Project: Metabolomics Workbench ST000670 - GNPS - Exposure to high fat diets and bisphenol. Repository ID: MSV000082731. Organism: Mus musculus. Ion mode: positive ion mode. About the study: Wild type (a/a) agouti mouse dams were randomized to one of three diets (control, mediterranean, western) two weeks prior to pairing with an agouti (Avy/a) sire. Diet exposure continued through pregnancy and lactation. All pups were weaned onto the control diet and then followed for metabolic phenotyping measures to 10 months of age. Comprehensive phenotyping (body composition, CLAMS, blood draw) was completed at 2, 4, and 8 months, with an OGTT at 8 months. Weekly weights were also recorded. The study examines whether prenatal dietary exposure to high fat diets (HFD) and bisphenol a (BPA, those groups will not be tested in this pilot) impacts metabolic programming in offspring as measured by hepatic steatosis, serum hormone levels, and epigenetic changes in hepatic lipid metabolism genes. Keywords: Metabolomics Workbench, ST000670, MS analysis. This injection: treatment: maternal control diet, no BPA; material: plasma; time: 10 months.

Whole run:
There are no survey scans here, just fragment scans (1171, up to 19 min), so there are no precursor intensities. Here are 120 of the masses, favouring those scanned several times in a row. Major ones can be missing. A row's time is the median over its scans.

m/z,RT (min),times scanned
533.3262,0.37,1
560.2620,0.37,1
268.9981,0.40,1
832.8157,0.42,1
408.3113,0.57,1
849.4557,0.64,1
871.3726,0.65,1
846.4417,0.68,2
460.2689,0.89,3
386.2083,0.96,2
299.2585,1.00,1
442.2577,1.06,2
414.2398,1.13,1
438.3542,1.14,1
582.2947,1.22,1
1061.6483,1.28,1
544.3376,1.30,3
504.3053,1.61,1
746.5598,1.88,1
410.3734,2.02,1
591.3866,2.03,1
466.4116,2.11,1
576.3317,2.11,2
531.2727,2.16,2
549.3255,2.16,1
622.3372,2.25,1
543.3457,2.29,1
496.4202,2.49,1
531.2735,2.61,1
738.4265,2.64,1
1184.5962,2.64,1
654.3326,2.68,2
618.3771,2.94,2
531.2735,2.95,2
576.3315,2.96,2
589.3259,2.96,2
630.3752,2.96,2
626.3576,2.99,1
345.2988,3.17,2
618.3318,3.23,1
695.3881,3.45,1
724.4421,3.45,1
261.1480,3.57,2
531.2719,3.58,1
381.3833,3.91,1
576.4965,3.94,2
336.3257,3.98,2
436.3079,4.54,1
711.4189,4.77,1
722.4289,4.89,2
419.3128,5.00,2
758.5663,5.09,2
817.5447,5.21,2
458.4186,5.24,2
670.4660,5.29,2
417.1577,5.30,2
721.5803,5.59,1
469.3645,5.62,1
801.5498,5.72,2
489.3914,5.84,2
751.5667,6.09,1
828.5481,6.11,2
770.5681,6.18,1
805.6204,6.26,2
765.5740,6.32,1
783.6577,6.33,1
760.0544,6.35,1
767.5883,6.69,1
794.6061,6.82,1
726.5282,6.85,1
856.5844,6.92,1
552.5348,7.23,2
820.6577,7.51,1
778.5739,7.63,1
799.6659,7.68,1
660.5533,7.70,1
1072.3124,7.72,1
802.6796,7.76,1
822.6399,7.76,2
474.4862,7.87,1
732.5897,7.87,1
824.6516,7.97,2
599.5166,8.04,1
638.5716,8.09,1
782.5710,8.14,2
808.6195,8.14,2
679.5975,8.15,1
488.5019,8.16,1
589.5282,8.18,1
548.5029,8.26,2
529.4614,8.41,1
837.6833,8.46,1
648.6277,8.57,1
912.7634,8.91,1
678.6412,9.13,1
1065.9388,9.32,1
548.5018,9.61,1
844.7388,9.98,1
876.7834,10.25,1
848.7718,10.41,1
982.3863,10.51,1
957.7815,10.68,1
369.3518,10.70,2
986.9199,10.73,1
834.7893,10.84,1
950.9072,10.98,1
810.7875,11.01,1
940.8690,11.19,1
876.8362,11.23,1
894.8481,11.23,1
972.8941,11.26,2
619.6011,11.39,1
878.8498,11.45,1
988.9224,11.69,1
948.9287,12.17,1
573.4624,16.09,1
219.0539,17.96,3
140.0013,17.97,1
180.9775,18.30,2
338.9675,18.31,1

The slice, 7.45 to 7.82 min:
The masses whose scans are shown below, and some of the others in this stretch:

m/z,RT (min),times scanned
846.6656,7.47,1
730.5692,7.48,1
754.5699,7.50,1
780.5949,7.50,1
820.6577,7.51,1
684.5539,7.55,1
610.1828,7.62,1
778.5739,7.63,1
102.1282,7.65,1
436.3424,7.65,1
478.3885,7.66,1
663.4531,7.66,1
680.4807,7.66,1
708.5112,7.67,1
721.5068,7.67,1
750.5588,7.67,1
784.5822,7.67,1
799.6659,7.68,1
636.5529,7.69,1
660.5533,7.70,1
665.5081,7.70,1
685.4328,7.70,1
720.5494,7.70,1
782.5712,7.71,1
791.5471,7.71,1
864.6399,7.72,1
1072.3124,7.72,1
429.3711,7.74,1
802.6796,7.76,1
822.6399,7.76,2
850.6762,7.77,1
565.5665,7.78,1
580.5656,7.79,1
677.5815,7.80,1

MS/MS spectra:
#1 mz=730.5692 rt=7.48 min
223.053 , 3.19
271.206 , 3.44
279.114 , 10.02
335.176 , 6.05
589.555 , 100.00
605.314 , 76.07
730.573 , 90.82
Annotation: Tentative composition C41H81NO7P+. (p = 0.87) Class: Glycerophospholipids.

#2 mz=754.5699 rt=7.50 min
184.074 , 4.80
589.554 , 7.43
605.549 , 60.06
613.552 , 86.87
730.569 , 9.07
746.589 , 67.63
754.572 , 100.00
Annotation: Peaks explained: 613.552 C41H73O3+, 605.549 C39H73O4+. Tentative composition C43H81NO7P+. (p = 0.65)

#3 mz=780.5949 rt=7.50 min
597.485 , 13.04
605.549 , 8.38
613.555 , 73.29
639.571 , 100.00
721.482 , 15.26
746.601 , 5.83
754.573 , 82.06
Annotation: Likely the lipid PE O-40:5 (C45H82NO7P, [M+H]+). (p = 0.79)

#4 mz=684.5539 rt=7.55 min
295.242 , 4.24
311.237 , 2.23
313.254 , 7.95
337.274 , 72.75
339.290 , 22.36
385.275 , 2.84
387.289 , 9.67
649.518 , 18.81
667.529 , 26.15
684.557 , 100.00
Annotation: Peaks explained: 667.529 C43H71O5+, 649.518 C43H69O4+, 339.290 C21H39O3+, 337.274 C21H37O3+. DG 18:2_22:5, C43H70O5, [M+NH4]+; diacylglycerol by its class-specific fragments. Chain lengths come from the fragments; sn-positions and double-bond positions are open.

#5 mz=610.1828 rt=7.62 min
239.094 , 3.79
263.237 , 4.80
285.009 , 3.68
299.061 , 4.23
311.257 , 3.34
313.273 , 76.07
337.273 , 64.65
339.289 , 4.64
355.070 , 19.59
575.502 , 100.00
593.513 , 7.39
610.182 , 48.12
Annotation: Reads as siloxane background ion. A better scan would help confirm this. (p = 0.93)

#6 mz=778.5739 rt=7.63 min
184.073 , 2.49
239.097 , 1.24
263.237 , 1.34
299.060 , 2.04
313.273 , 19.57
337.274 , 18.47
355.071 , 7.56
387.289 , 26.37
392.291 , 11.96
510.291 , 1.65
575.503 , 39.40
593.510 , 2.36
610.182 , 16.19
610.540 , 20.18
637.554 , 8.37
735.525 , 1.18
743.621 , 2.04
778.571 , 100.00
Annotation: The ion is C45H81NO7P+. (p = 0.96) Class: Glycerophospholipids. A better scan would help confirm this.

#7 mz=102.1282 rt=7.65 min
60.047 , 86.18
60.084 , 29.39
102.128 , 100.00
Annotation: Tentative composition C6H16N+.

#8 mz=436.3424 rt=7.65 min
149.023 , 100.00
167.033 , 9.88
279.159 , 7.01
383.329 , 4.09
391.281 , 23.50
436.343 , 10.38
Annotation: C26H46NO4+; most likely C26H42O4 as [M+NH4]+. No structure assigned. (p = 0.88) Class: Benzene and substituted derivatives. A better scan would help confirm this.

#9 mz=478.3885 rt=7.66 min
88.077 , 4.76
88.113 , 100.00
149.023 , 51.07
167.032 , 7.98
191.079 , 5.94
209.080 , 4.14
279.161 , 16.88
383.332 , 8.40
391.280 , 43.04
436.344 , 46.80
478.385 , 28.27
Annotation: Tentative composition C29H52NO4+. (p = 0.83)

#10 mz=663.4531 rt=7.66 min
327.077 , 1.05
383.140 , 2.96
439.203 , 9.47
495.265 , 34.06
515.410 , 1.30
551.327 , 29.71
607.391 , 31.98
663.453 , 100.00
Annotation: [M+H]+ of Tris(2,4-di-tert-butylphenyl)phosphate (C42H63O4P); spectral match. CC(C)(C)c1ccc(OP(=O)(Oc2ccc(C(C)(C)C)cc2C(C)(C)C)Oc2ccc(C(C)(C)C)cc2C(C)(C)C)c(C(C)(C)C)c1. Class: Organic acids and derivatives / Organic phosphoric acids and derivatives.

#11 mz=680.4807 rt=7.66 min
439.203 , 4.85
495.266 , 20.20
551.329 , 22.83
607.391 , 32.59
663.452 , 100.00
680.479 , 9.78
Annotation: Comes out with scan 10, and together they fit one molecule, C42H63O4P, as [M+H]+ there and [M+NH4]+ here. Fragment formulas: 663.452 C42H64O4P+, 607.391 C38H56O4P+, 551.329 C34H48O4P+, 495.266 C30H40O4P+. Likely Tris(2,4-di-tert-butylphenyl)phosphate, CC(C)(C)c1ccc(OP(=O)(Oc2ccc(C(C)(C)C)cc2C(C)(C)C)Oc2ccc(C(C)(C)C)cc2C(C)(C)C)c(C(C)(C)C)c1 (C42H63O4P, [M+NH4]+). (p = 0.73). Class: Organic phosphoric acids and derivatives.
Chance of each structure for C42H63O4P [M+NH4]+:
- Tris(2,4-di-tert-butylphenyl)phosphate, CC(C)(C)c1ccc(OP(=O)(Oc2ccc(C(C)(C)C)cc2C(C)(C)C)Oc2ccc(C(C)(C)C)cc2C(C)(C)C)c(C(C)(C)C)c1 0.73
- tris(3,5-ditert-butylphenyl) phosphate, CC(C)(C)c1cc(OP(=O)(Oc2cc(C(C)(C)C)cc(C(C)(C)C)c2)Oc2cc(C(C)(C)C)cc(C(C)(C)C)c2)cc(C(C)(C)C)c1 0.04
- something else 0.23

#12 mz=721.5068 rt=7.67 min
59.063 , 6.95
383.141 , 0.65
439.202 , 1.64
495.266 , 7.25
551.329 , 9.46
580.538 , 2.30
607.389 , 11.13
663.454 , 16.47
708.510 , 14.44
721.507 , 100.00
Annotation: Tentative composition C44H70N2O4P+. This ion alone may not settle the call. (p = 0.87)

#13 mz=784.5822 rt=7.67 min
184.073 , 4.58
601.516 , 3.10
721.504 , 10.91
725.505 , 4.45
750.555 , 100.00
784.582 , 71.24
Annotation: Tentatively the lipid PC 34:0 (C42H84NO8P, [M+Na]+). This ion alone may not settle the call. (p = 0.54)

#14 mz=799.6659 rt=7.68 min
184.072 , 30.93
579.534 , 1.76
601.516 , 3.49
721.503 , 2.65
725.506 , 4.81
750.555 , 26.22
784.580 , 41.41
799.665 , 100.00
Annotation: Lipid: SM 41:2;O2 (C46H91N2O6P, [M+H]+). Only the total of carbons and double bonds is known.

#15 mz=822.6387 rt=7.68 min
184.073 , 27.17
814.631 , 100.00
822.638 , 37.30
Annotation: The ion is C48H89NO7P+. A better scan would help confirm this. Some main peaks are unassigned, so the spectrum may be mixed.

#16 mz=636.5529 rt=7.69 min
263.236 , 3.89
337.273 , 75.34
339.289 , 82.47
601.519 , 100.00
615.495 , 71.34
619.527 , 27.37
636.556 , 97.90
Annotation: Peaks explained: 601.519 C39H69O4+, 339.289 C21H39O3+. Fragments are those of a diacylglycerol. Mass fits DG 18:1_18:2, C39H70O5, as [M+NH4]+.

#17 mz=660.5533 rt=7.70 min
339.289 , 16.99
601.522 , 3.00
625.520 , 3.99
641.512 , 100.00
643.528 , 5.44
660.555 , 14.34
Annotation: The ion is C41H74NO5+. Some main peaks are unassigned, so the spectrum may be mixed.

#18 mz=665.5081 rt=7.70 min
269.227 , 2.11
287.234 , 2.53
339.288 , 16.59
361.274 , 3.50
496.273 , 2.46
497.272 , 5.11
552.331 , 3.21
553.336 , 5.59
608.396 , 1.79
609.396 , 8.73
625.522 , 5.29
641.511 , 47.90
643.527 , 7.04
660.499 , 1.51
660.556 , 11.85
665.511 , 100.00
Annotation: Tentative composition C41H70NaO5+. This ion alone may not settle the call.

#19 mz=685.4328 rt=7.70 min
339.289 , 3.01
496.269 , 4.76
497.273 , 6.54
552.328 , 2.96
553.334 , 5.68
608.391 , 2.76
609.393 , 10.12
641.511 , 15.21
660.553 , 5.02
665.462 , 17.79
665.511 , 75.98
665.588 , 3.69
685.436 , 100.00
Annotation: Elutes with scan 10, and the two masses fit one molecule, C42H63O4P, as [M+H]+ there and [M+Na]+ here. So this ion is probably C42H63NaO4P+.

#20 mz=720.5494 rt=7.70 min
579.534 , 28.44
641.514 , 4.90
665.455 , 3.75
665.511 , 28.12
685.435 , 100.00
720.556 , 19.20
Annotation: Tentative composition C39H79NO8P+. A better scan would help confirm this. Some main peaks are unassigned, so the spectrum may be mixed.

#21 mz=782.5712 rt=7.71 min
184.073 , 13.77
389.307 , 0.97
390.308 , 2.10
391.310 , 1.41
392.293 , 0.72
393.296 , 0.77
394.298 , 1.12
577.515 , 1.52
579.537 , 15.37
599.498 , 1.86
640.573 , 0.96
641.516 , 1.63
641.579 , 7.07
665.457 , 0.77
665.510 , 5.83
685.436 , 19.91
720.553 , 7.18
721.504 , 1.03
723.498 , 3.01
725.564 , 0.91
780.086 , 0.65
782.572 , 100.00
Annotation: Tentative composition C44H81NO8P+. (p = 0.70)

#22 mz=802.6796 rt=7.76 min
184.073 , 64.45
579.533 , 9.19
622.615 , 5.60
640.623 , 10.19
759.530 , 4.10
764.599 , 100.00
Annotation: Tentative composition C45H93N3O6P+. This ion alone may not settle the call.

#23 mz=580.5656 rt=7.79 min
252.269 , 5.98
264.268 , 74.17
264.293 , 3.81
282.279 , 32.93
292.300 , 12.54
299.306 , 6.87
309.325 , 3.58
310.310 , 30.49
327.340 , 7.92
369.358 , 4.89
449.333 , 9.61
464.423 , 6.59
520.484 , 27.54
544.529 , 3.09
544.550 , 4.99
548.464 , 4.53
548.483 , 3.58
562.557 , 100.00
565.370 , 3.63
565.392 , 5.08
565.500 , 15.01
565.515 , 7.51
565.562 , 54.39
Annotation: Fragments are those of a ceramide. Mass fits Cer 18:1;O2/19:0, C37H73NO3, as [M+H]+. Double-bond positions are not determined.

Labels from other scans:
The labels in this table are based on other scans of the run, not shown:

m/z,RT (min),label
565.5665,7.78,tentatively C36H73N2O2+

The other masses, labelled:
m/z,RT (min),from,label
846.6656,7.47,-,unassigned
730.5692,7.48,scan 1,tentatively C41H81NO7P+
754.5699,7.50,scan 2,tentatively C43H81NO7P+
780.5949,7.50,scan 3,"likely PE O-40:5, C45H82NO7P [M+H]+"
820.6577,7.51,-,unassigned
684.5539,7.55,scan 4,"DG 18:2_22:5, C43H70O5 [M+NH4]+"
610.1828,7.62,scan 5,probably a siloxane background ion
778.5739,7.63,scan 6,probably C45H81NO7P+
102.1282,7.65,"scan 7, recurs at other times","tentatively C6H16N+ (perhaps background, or a peak's tail)"
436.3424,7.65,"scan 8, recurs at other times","probably C26H42O4 [M+NH4]+ (perhaps background, or a peak's tail)"
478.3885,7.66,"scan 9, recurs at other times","tentatively C29H52NO4+ (perhaps background, or a peak's tail)"
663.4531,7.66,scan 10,"putatively Tris(2,4-di-tert-butylphenyl)phosphate, C42H63O4P [M+H]+, usually a lab contaminant"
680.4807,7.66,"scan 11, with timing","probably [M+NH4]+ of the molecule that gives 663.4531 (putatively Tris(2,4-di-tert-butylphenyl)phosphate), usually a lab contaminant"
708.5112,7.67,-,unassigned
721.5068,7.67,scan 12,tentatively C44H70N2O4P+
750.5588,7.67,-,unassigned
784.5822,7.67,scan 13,"tentatively PC 34:0, C42H84NO8P [M+Na]+"
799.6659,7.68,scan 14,"SM 41:2;O2, C46H91N2O6P [M+H]+"
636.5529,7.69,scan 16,"DG 18:1_18:2, C39H70O5 [M+NH4]+"
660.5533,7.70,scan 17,probably C41H74NO5+ (the spectrum may be mixed)
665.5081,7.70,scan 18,tentatively C41H70NaO5+
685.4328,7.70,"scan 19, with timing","probably [M+Na]+ of the molecule that gives 663.4531 (putatively Tris(2,4-di-tert-butylphenyl)phosphate), usually a lab contaminant"
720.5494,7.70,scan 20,tentatively C39H79NO8P+ (the spectrum may be mixed)
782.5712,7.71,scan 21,tentatively C44H81NO8P+
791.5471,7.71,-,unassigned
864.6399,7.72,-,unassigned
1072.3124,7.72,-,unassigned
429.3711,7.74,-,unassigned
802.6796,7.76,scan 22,tentatively C45H93N3O6P+
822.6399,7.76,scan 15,probably C48H89NO7P+ (the spectrum may be mixed)
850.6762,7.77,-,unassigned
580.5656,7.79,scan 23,"Cer 18:1;O2/19:0, C37H73NO3 [M+H]+"
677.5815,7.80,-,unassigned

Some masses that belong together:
- At 7.66 min, 3 masses probably come from one molecule, putatively Tris(2,4-di-tert-butylphenyl)phosphate (C42H63O4P), usually a lab contaminant: 663.4531 [M+H]+, 685.4328 [M+Na]+ and 680.4807 [M+NH4]+.